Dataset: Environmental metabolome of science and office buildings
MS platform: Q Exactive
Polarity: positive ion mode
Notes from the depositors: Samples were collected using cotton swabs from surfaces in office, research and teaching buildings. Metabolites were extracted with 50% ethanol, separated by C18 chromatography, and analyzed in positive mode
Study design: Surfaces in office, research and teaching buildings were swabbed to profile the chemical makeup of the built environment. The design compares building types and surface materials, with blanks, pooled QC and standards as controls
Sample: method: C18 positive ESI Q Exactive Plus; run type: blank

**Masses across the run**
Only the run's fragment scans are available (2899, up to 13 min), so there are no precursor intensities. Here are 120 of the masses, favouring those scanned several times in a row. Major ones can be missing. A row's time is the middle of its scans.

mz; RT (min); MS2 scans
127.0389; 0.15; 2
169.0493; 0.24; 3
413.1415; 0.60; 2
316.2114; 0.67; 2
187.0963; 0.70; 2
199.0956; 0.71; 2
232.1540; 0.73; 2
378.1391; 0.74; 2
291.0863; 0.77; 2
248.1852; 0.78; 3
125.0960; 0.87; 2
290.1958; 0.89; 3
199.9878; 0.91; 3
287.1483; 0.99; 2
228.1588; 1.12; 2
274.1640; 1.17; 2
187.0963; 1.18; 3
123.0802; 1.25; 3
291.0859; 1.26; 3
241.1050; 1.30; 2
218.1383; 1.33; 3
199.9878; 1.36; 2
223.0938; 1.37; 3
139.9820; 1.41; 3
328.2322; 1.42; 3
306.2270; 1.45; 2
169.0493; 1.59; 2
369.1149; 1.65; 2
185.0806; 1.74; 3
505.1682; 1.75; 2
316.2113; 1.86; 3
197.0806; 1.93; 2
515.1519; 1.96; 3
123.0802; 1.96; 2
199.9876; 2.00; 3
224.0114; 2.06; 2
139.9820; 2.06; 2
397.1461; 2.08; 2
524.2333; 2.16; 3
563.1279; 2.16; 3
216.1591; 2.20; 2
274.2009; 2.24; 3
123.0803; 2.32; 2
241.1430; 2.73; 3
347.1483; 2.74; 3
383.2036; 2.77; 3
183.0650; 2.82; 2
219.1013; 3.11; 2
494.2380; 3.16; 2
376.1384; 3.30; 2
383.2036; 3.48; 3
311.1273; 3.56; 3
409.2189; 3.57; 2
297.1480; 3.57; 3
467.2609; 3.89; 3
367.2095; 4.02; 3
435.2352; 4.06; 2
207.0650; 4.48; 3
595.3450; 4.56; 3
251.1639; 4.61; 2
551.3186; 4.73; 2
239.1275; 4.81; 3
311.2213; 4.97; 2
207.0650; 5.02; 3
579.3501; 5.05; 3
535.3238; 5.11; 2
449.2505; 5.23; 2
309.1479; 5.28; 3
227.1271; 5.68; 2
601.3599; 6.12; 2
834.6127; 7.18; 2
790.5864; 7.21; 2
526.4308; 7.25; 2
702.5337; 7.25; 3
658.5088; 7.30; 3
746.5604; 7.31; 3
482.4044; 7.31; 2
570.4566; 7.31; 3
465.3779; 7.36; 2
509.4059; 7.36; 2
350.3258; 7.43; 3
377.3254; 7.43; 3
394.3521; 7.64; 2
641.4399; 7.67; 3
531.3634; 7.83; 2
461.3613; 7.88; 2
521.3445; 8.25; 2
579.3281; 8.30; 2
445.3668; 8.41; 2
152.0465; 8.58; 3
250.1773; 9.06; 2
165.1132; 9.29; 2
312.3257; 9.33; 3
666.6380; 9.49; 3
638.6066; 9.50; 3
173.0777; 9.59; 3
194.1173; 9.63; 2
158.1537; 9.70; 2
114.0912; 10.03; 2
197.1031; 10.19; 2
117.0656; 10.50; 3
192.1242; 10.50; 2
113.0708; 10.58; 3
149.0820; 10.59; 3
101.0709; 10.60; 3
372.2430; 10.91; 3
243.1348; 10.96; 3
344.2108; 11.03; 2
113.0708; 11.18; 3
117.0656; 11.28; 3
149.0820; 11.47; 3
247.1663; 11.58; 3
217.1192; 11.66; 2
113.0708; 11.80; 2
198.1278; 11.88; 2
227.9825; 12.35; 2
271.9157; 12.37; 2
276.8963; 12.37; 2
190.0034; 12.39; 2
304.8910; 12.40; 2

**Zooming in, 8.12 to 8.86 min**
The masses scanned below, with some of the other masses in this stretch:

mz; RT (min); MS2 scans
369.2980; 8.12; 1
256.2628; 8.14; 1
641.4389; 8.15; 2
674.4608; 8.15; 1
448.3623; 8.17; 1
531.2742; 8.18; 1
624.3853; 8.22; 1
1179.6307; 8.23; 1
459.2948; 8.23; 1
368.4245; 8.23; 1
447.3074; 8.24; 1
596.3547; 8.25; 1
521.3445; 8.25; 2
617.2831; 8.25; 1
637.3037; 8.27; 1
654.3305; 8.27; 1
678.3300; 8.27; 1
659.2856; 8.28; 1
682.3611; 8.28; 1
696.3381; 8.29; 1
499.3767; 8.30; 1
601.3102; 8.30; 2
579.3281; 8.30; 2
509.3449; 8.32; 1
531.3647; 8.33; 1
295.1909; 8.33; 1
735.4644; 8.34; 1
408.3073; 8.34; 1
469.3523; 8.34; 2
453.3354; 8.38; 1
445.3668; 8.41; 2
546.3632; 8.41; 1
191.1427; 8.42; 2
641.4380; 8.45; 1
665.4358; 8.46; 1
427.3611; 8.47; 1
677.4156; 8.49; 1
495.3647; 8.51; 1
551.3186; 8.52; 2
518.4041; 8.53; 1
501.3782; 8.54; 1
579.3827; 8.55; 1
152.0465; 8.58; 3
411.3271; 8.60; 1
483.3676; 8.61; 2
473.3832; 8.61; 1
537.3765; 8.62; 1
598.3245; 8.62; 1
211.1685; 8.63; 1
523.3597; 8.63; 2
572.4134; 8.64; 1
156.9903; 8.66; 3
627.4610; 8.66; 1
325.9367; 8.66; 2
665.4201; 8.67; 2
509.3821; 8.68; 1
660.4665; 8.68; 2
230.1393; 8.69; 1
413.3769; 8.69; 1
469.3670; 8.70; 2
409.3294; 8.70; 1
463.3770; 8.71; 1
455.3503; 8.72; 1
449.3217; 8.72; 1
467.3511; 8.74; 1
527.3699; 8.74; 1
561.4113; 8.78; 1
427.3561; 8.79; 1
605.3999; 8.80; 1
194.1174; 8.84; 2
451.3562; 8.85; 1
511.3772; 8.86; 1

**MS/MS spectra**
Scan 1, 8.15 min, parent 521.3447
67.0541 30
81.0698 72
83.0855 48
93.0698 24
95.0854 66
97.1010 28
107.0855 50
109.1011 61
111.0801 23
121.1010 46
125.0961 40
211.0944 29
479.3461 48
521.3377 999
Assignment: Low-mass fragments fit 125.0961 C8H13O+, 121.1010 C9H13+, 111.0801 C7H11O+, 109.1011 C8H13+, 107.0855 C8H11+, 97.1010 C7H13+, 95.0854 C7H11+, 93.0698 C7H9+, 83.0855 C6H11+, 81.0698 C6H9+, 67.0541 C5H7+. Tentative formulas, best first: C28H50NaO7+, score 0.16. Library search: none.

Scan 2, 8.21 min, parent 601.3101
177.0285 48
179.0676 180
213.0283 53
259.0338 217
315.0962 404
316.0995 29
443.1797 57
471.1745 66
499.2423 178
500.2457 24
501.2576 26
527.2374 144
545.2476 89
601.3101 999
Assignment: Ion C28H51NaO10P+, likely [M+Na]+ of C28H51O10P; structure open. Estimated probability 0.84.
Peaks:
  601.3101: C28H51NaO10P+ (precursor)
  545.2476: C24H43NaO10P+
  527.2374: C24H41NaO9P+
  501.2576: C23H43NaO8P+
  499.2423: C23H41NaO8P+
  471.1745: C20H33NaO9P+
  443.1797: C19H33NaO8P+
  315.0962: C12H21NaO6P+
  259.0338: C8H13NaO6P+
  213.0283: C7H11NaO4P+
  179.0676: C8H12NaO3+
  177.0285: C4H11NaO4P+

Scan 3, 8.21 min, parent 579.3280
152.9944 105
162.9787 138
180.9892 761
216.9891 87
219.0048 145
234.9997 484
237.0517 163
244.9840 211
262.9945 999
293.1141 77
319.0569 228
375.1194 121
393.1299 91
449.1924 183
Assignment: Appears at about the same time as scan 2, and the two masses fit one molecule, C28H51O10P, as [M+Na]+ there and [M+H]+ here. So this ion is probably C28H52O10P+.
Peaks:
  449.1924: C20H34O9P+
  393.1299: C16H26O9P+
  293.1141: C12H22O6P+
  262.9945: C8H8O8P+
  244.9840: C8H6O7P+
  237.0517: C8H14O6P+
  234.9997: C7H8O7P+
  219.0048: C7H8O6P+
  216.9891: C7H6O6P+
  180.9892: C4H6O6P+
  162.9787: C4H4O5P+
  152.9944: C3H6O5P+

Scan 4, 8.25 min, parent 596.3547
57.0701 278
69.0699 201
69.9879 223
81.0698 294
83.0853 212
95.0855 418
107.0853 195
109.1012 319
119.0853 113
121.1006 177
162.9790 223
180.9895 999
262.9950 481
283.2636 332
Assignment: Elutes with scan 2, and the two masses fit one molecule, C28H51O10P, as [M+Na]+ there and [M+NH4]+ here. The ion is then C28H55NO10P+.
Peaks:
  283.2636: C18H35O2+
  262.9950: C8H8O8P+
  180.9895: C4H6O6P+
  162.9790: C4H4O5P+
  121.1006: C9H13+
  119.0853: C9H11+
  109.1012: C8H13+
  107.0853: C8H11+
  95.0855: C7H11+
  83.0853: C6H11+
  81.0698: C6H9+
  69.0699: C5H9+
  57.0701: C4H9+

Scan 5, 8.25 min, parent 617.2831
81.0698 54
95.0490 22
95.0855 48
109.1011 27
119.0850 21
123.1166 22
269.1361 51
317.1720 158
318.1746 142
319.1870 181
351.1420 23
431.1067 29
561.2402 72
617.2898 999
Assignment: Comes out with scan 2, and the two masses fit one molecule, C28H51O10P, as [M+Na]+ there and [M+K]+ here. From this scan alone: Low-mass fragments fit 123.1166 C9H15+, 119.0850 C9H11+, 109.1011 C8H13+, 95.0855 C7H11+, 95.0490 C6H7O+, 81.0698 C6H9+. No confident formula. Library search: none.

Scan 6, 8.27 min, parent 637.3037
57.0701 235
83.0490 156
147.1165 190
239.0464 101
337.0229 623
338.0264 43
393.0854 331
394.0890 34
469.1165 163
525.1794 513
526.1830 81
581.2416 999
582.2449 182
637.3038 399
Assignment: Best ion formula, uncertain: C33H51O8P2+. Estimated probability 0.58.
Structure candidates for C33H50O8P2 [M+H]+, most likely first:
  CC(C)(C)c1ccc(OP2(=O)OCC3(CO2)COP(=O)(Oc2ccc(C(C)(C)C)cc2C(C)(C)C)OC3)c(C(C)(C)C)c1: 47%
  none of these: 53%
Peaks:
  637.3038: C33H51O8P2+ (precursor)
  581.2416: C29H43O8P2+
  525.1794: C25H35O8P2+
  469.1165: C21H27O8P2+
  393.0854: C15H23O8P2+
  337.0229: C11H15O8P2+
  239.0464: C11H12O4P+
  147.1165: C11H15+
  83.0490: C5H7O+
  57.0701: C4H9+

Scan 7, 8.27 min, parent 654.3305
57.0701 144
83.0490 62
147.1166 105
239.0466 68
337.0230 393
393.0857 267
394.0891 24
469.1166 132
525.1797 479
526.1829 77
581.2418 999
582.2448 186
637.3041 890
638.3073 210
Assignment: Tentatively CC(C)(C)c1ccc(OP2(=O)OCC3(CO2)COP(=O)(Oc2ccc(C(C)(C)C)cc2C(C)(C)C)OC3)c(C(C)(C)C)c1 (C33H50O8P2, [M+NH4]+). Estimated probability 0.65. Class: Organic phosphoric acids and derivatives.
Structure candidates for C33H50O8P2 [M+NH4]+, most likely first:
  CC(C)(C)c1ccc(OP2(=O)OCC3(CO2)COP(=O)(Oc2ccc(C(C)(C)C)cc2C(C)(C)C)OC3)c(C(C)(C)C)c1: 65%
  none of these: 35%
Peaks:
  637.3041: C33H51O8P2+
  581.2418: C29H43O8P2+
  525.1797: C25H35O8P2+
  469.1166: C21H27O8P2+
  393.0857: C15H23O8P2+
  337.0230: C11H15O8P2+
  239.0466: C11H12O4P+
  147.1166: C11H15+
  83.0490: C5H7O+
  57.0701: C4H9+

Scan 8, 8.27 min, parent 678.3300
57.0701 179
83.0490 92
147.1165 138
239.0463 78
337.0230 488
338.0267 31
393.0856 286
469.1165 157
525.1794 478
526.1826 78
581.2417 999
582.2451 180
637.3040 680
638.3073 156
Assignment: Best ion formula, uncertain: C35H54NO8P2+. Another ion of the same compound would help confirm this. Estimated probability 0.60.
Peaks:
  637.3040: C33H51O8P2+
  581.2417: C29H43O8P2+
  525.1794: C25H35O8P2+
  469.1165: C21H27O8P2+
  393.0856: C15H23O8P2+
  337.0230: C11H15O8P2+
  239.0463: C11H12O4P+
  147.1165: C11H15+
  83.0490: C5H7O+
  57.0701: C4H9+

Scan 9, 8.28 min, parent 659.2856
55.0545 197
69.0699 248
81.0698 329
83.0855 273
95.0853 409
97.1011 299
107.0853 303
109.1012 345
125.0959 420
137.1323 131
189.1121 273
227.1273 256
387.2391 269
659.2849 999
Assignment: Appears at about the same time as scan 7, and the two masses fit one molecule, C33H50O8P2, as [M+NH4]+ there and [M+Na]+ here. Tentatively CC(C)(C)c1ccc(OP2(=O)OCC3(CO2)COP(=O)(Oc2ccc(C(C)(C)C)cc2C(C)(C)C)OC3)c(C(C)(C)C)c1 (C33H50O8P2, [M+Na]+). Another ion of the same compound would help confirm this. Estimated probability 0.60.
Peaks:
  659.2849: C33H50NaO8P2+ (precursor)
  227.1273: C12H19O4+
  189.1121: C9H17O4+
  137.1323: C10H17+
  125.0959: C8H13O+
  109.1012: C8H13+
  107.0853: C8H11+
  97.1011: C7H13+
  95.0853: C7H11+
  83.0855: C6H11+
  81.0698: C6H9+
  69.0699: C5H9+
  55.0545: C4H7+

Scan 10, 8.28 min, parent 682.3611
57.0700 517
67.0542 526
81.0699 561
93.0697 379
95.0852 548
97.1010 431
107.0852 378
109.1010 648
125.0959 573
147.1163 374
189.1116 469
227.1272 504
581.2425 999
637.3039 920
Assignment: Losses from the precursor: C2H7N to 637.3039. Low-mass fragments fit 147.1163 C11H15+, 125.0959 C8H13O+, 109.1010 C8H13+, 107.0852 C8H11+, 97.1010 C7H13+, 95.0852 C7H11+, 93.0697 C7H9+, 81.0699 C6H9+, 67.0542 C5H7+, 57.0700 C4H9+. Tentative formulas, best first: C35H56NO10S+, score 0.37. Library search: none.

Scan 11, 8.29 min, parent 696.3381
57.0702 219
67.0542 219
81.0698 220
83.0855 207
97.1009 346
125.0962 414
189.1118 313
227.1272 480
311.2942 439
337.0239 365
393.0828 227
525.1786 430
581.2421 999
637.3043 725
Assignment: Low-mass fragments fit 125.0962 C8H13O+, 97.1009 C7H13+, 83.0855 C6H11+, 81.0698 C6H9+, 67.0542 C5H7+, 57.0702 C4H9+. No confident formula. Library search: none.

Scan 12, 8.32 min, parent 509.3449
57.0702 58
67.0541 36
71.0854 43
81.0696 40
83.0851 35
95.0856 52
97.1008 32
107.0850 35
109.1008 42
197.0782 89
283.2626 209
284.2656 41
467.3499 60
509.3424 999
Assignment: Ion C27H50NaO7+, likely [M+Na]+ of C27H50O7; structure open. Estimated probability 0.88.
Peaks:
  509.3424: C27H50NaO7+ (precursor)
  283.2626: C18H35O2+
  197.0782: C8H14NaO4+
  109.1008: C8H13+
  107.0850: C8H11+
  97.1008: C7H13+
  95.0856: C7H11+
  83.0851: C6H11+
  81.0696: C6H9+
  71.0854: C5H11+
  67.0541: C5H7+
  57.0702: C4H9+

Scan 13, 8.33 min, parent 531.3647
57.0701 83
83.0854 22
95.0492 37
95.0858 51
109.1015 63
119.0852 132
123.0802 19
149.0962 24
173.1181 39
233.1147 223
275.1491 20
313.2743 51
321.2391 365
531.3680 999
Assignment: The ion is C27H56KO7+. Another ion of the same compound would help confirm this.

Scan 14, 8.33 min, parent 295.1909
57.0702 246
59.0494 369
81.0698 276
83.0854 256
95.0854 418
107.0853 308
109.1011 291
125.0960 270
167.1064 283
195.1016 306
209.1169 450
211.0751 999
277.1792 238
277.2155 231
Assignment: The ion is C17H27O4+. A better scan would help confirm this. Estimated probability 0.95.
Peaks:
  277.1792: C17H25O3+
  209.1169: C12H17O3+
  195.1016: C11H15O3+
  167.1064: C10H15O2+
  125.0960: C8H13O+
  109.1011: C8H13+
  107.0853: C8H11+
  95.0854: C7H11+
  83.0854: C6H11+
  81.0698: C6H9+
  59.0494: C3H7O+
  57.0702: C4H9+

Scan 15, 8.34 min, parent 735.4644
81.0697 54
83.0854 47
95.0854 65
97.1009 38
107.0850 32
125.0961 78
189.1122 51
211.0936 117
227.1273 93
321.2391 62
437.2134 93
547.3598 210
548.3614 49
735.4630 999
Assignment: Best ion formula, uncertain: C39H68NaO11+.
Peaks:
  735.4630: C39H68NaO11+ (precursor)
  547.3598: C30H52NaO7+
  437.2134: C21H34NaO8+
  321.2391: C18H34NaO3+
  227.1273: C12H19O4+
  211.0936: C9H16NaO4+
  189.1122: C9H17O4+
  125.0961: C8H13O+
  107.0850: C8H11+
  97.1009: C7H13+
  95.0854: C7H11+
  83.0854: C6H11+
  81.0697: C6H9+

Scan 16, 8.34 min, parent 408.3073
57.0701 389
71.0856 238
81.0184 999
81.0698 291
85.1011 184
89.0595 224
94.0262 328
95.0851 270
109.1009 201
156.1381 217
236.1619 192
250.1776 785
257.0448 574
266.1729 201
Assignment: Ion C22H43NNaO4+, likely [M+Na]+ of C22H43NO4; structure open. Estimated probability 0.79.
Peaks:
  266.1729: C13H25NNaO3+
  250.1776: C13H25NNaO2+
  236.1619: C12H23NNaO2+
  156.1381: C9H18NO+
  109.1009: C8H13+
  95.0851: C7H11+
  94.0262: C3H5NNaO+
  85.1011: C6H13+
  81.0698: C6H9+
  71.0856: C5H11+
  57.0701: C4H9+

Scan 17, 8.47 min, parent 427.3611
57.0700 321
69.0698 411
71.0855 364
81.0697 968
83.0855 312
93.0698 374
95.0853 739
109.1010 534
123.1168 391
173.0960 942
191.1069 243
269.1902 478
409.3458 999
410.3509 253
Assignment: Low-mass fragments fit 123.1168 C9H15+, 109.1010 C8H13+, 95.0853 C7H11+, 93.0698 C7H9+, 83.0855 C6H11+, 81.0697 C6H9+, 71.0855 C5H11+, 69.0698 C5H9+, 57.0700 C4H9+. No confident formula. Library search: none.

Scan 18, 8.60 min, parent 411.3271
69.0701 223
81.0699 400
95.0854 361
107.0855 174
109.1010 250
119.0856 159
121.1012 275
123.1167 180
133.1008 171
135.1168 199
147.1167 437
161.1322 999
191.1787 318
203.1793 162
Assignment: Best ion formula, uncertain: C28H43O2+. Estimated probability 0.50.
Peaks:
  203.1793: C15H23+
  191.1787: C14H23+
  161.1322: C12H17+
  147.1167: C11H15+
  135.1168: C10H15+
  133.1008: C10H13+
  123.1167: C9H15+
  121.1012: C9H13+
  119.0856: C9H11+
  109.1010: C8H13+
  107.0855: C8H11+
  95.0854: C7H11+
  81.0699: C6H9+
  69.0701: C5H9+

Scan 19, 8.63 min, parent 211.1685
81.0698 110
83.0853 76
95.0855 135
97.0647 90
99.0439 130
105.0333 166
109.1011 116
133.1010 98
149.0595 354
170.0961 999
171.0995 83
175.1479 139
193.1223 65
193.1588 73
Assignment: Ion C13H23O2+, likely [M+H]+ of C13H22O2; structure open. Much of the strong signal is not assigned to this ion.

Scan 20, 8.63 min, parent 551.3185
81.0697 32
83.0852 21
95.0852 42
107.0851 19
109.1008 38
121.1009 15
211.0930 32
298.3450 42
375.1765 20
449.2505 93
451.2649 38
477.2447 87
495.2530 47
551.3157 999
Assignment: Best ion formula, uncertain: C28H48NaO9+. Estimated probability 0.58.
Peaks:
  551.3157: C28H48NaO9+ (precursor)
  477.2447: C24H38NaO8+
  451.2649: C23H40NaO7+
  449.2505: C23H38NaO7+
  375.1765: C19H28NaO6+
  211.0930: C9H16NaO4+
  121.1009: C9H13+
  109.1008: C8H13+
  107.0851: C8H11+
  95.0852: C7H11+
  83.0852: C6H11+
  81.0697: C6H9+

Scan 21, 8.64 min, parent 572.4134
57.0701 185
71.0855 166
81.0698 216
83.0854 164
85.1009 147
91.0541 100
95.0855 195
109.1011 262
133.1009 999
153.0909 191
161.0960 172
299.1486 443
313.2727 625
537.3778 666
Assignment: Best ion formula, uncertain: C31H58NO8+.
Peaks:
  537.3778: C31H53O7+
  313.2727: C19H37O3+
  299.1486: C15H23O6+
  161.0960: C11H13O+
  153.0909: C9H13O2+
  133.1009: C10H13+
  109.1011: C8H13+
  95.0855: C7H11+
  91.0541: C7H7+
  85.1009: C6H13+
  83.0854: C6H11+
  81.0698: C6H9+
  71.0855: C5H11+
  57.0701: C4H9+

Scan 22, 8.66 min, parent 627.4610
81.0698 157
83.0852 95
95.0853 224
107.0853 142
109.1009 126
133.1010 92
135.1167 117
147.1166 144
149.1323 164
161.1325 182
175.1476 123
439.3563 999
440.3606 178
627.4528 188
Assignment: Ion C39H63O6+, likely [M+H]+ of C39H62O6; structure open. A better scan would help confirm this. Estimated probability 0.82.
Structure candidates for C39H62O6 [M+H]+, most likely first:
  C=C(C)C1CCC2(C(=O)OCC)CCC3(C)C(CCC4C5(C)CCC(OC(=O)CC(C)(C)CC(=O)O)C(C)(C)C5CCC43C)C12: 6%
  C=C(C)C1CCC2(C(=O)OCCC)CCC3(C)C(CCC4C5(C)CCC(OC(=O)CC(C)(C)C(=O)O)C(C)(C)C5CCC43C)C12: 5%
  CC1(C)CCC2(C(=O)O)CCC3(C)C(=CCC4C5(C)CCC(OC(=O)CCCCCCCC(=O)O)C(C)(C)C5CCC43C)C2C1 (in silico): 3%
  none of these: 86%
Peaks:
  439.3563: C30H47O2+
  175.1476: C13H19+
  161.1325: C12H17+
  149.1323: C11H17+
  147.1166: C11H15+
  135.1167: C10H15+
  133.1010: C10H13+
  109.1009: C8H13+
  107.0853: C8H11+
  95.0853: C7H11+
  83.0852: C6H11+
  81.0698: C6H9+

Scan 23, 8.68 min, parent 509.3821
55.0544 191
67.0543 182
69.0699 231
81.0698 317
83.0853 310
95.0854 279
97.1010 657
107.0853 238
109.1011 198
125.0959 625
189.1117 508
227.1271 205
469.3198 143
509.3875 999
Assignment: Tentative formulas, best first: C30H53O6+, score 0.73. If right, neutral C30H52O6, [M+H]+. Under C30H53O6+: peaks explained: 227.1271 C12H19O4+, 189.1117 C9H17O4+, 125.0959 C8H13O+, 109.1011 C8H13+, 107.0853 C8H11+, 97.1010 C7H13+, 95.0854 C7H11+, 83.0853 C6H11+, 81.0698 C6H9+, 69.0699 C5H9+, 67.0543 C5H7+, 55.0544 C4H7+. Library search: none.

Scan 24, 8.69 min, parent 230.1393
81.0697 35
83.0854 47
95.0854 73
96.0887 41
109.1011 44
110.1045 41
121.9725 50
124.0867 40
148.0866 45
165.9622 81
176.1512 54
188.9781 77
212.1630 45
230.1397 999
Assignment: Best ion formula, uncertain: C12H16N5+. The call may need more than this one scan.

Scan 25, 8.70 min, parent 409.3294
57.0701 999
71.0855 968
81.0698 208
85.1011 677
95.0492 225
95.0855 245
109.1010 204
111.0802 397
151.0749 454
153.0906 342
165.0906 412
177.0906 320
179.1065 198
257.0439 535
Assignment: Low-mass fragments fit 111.0802 C7H11O+, 109.1010 C8H13+, 95.0855 C7H11+, 95.0492 C6H7O+, 85.1011 C6H13+, 81.0698 C6H9+, 71.0855 C5H11+, 57.0701 C4H9+. Tentative formulas, best first: C25H45O4+, score 0.44. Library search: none.

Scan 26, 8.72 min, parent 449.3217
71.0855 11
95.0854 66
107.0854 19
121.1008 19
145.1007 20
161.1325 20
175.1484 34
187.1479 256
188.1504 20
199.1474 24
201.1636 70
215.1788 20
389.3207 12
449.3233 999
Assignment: Best ion formula, uncertain: C25H46NaO5+. A better scan would help confirm this. Estimated probability 0.75.
Peaks:
  449.3233: C25H46NaO5+ (precursor)
  215.1788: C16H23+
  201.1636: C15H21+
  199.1474: C15H19+
  187.1479: C14H19+
  175.1484: C13H19+
  161.1325: C12H17+
  145.1007: C11H13+
  121.1008: C9H13+
  107.0854: C8H11+
  95.0854: C7H11+
  71.0855: C5H11+

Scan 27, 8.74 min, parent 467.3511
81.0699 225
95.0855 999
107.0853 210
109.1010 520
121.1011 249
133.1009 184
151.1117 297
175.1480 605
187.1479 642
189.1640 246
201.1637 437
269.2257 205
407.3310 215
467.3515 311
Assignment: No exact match. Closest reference: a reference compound, CC(=CCCC(C)C1CCC2(C)C3=CCC4C(C)(C)C(=O)CCC4(C)C3CCC12C)C(=O)O ([M+H]+ 455.3520), shifted by +12.0000 (+C). (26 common, 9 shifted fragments) Formula C31H46O3, [M+H]+. The scaffold is a hypothesis.
Peaks:
  467.3515: C31H47O3+ (precursor)
  201.1637: C15H21+
  189.1640: C14H21+
  187.1479: C14H19+
  175.1480: C13H19+
  133.1009: C10H13+
  121.1011: C9H13+
  109.1010: C8H13+
  107.0853: C8H11+
  95.0855: C7H11+
  81.0699: C6H9+

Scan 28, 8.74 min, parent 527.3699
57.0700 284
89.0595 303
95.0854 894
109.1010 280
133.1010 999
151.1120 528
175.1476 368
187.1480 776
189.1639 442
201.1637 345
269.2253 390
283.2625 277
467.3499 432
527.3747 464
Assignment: Losses from the precursor: C2H4O2 to 467.3499. Low-mass fragments fit 151.1120 C10H15O+, 133.1010 C10H13+, 109.1010 C8H13+, 95.0854 C7H11+, 89.0595 C4H9O2+, 57.0700 C4H9+. Often a marker: 89.0595 (polyethylene glycol unit); isomers are possible. No confident formula. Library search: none.

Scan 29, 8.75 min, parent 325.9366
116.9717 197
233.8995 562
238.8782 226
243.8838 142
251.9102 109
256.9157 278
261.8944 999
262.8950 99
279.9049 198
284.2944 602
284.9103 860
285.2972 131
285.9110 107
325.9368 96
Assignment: Reads as inorganic or metal-containing ion. Estimated probability 0.80.

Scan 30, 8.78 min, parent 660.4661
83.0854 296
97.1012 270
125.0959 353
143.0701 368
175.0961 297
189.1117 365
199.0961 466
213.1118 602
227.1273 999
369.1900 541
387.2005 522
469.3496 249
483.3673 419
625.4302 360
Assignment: Best ion formula, uncertain: C35H66NO10+.
Peaks:
  625.4302: C35H61O9+
  483.3673: C28H51O6+
  387.2005: C19H31O8+
  227.1273: C12H19O4+
  213.1118: C11H17O4+
  199.0961: C10H15O4+
  189.1117: C9H17O4+
  175.0961: C8H15O4+
  143.0701: C7H11O3+
  125.0959: C8H13O+
  97.1012: C7H13+
  83.0854: C6H11+

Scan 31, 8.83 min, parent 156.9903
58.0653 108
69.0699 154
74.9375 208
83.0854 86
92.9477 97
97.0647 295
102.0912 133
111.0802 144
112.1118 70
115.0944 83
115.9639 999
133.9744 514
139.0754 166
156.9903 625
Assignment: Reads as inorganic or metal-containing ion. A better scan would help confirm this. Estimated probability 0.78.

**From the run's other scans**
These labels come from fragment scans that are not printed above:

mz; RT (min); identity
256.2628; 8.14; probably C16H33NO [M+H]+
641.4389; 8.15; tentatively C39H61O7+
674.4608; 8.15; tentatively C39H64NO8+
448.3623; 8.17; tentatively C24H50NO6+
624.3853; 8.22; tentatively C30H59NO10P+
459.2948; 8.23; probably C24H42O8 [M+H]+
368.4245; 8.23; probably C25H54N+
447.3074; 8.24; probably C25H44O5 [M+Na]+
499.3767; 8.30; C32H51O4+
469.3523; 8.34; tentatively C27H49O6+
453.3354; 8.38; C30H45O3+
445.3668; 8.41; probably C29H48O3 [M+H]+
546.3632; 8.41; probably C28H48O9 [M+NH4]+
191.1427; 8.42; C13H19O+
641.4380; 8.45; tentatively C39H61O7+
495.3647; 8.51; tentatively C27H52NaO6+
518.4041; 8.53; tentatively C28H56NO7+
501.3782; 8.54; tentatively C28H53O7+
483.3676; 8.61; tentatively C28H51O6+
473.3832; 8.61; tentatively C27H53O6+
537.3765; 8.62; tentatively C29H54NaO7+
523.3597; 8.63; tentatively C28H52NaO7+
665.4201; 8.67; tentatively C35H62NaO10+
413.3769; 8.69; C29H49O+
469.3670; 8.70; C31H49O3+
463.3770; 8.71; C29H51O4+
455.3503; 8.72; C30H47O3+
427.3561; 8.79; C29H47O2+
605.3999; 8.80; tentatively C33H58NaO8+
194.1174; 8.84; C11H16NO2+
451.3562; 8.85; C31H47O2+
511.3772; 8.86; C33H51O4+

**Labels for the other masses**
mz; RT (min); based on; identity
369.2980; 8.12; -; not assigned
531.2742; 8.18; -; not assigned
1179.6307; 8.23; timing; probably [2M+Na]+ of the molecule that gives 601.3102 (C28H51O10P)
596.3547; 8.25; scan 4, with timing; probably [M+NH4]+ of the molecule that gives 601.3102 (C28H51O10P)
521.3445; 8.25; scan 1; not assigned
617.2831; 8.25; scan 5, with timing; probably [M+K]+ of the molecule that gives 601.3102 (C28H51O10P)
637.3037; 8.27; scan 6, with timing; probably [M+H]+ of the molecule that gives 654.3305 (C33H50O8P2), usually a lab contaminant
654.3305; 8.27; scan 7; tentatively CC(C)(C)c1ccc(OP2(=O)OCC3(CO2)COP(=O)(Oc2ccc(C(C)(C)C)cc2C(C)(C)C)OC3)c(C(C)(C)C)c1, C33H50O8P2 [M+NH4]+, usually a lab contaminant
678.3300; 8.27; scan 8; tentatively C35H54NO8P2+
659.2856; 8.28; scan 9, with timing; probably [M+Na]+ of the molecule that gives 654.3305 (C33H50O8P2), usually a lab contaminant
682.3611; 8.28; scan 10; not assigned
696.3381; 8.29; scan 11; not assigned
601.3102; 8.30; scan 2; probably C28H51O10P [M+Na]+
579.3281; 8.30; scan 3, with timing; probably [M+H]+ of the molecule that gives 601.3102 (C28H51O10P)
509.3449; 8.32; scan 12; probably C27H50O7 [M+Na]+
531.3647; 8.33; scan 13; probably C27H56KO7+
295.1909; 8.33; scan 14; probably C17H27O4+
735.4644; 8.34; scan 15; tentatively C39H68NaO11+
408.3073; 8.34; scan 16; probably C22H43NO4 [M+Na]+
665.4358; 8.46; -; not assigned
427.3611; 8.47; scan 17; not assigned
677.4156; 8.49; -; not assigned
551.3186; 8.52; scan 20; tentatively C28H48NaO9+
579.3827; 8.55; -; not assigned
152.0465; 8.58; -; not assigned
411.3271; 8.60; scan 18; tentatively C28H43O2+
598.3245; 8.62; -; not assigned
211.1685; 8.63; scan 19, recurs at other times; probably C13H22O2 [M+H]+ (the spectrum may be mixed) (perhaps background, or a peak's tail)
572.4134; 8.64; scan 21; tentatively C31H58NO8+
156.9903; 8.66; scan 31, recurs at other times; probably an inorganic or metal-containing ion (perhaps background, or a peak's tail)
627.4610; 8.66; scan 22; probably C39H62O6 [M+H]+
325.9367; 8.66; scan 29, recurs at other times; probably an inorganic or metal-containing ion (perhaps background, or a peak's tail)
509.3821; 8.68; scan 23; not assigned
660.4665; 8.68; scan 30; tentatively C35H66NO10+
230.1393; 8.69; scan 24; tentatively C12H16N5+
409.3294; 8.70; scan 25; not assigned
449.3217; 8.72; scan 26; tentatively C25H46NaO5+
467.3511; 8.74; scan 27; probably C31H46O3 [M+H]+
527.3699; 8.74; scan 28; not assigned
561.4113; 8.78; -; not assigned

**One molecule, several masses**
- At 8.27 min, 3 masses probably come from one molecule, tentatively CC(C)(C)c1ccc(OP2(=O)OCC3(CO2)COP(=O)(Oc2ccc(C(C)(C)C)cc2C(C)(C)C)OC3)c(C(C)(C)C)c1 (C33H50O8P2), usually a lab contaminant: 654.3305 [M+NH4]+, 637.3037 [M+H]+ and 659.2856 [M+Na]+.
- At 8.30 min, 5 masses probably come from one molecule, C28H51O10P: 601.3102 [M+Na]+, 579.3281 [M+H]+, 596.3547 [M+NH4]+, 617.2831 [M+K]+ and 1179.6307 [2M+Na]+.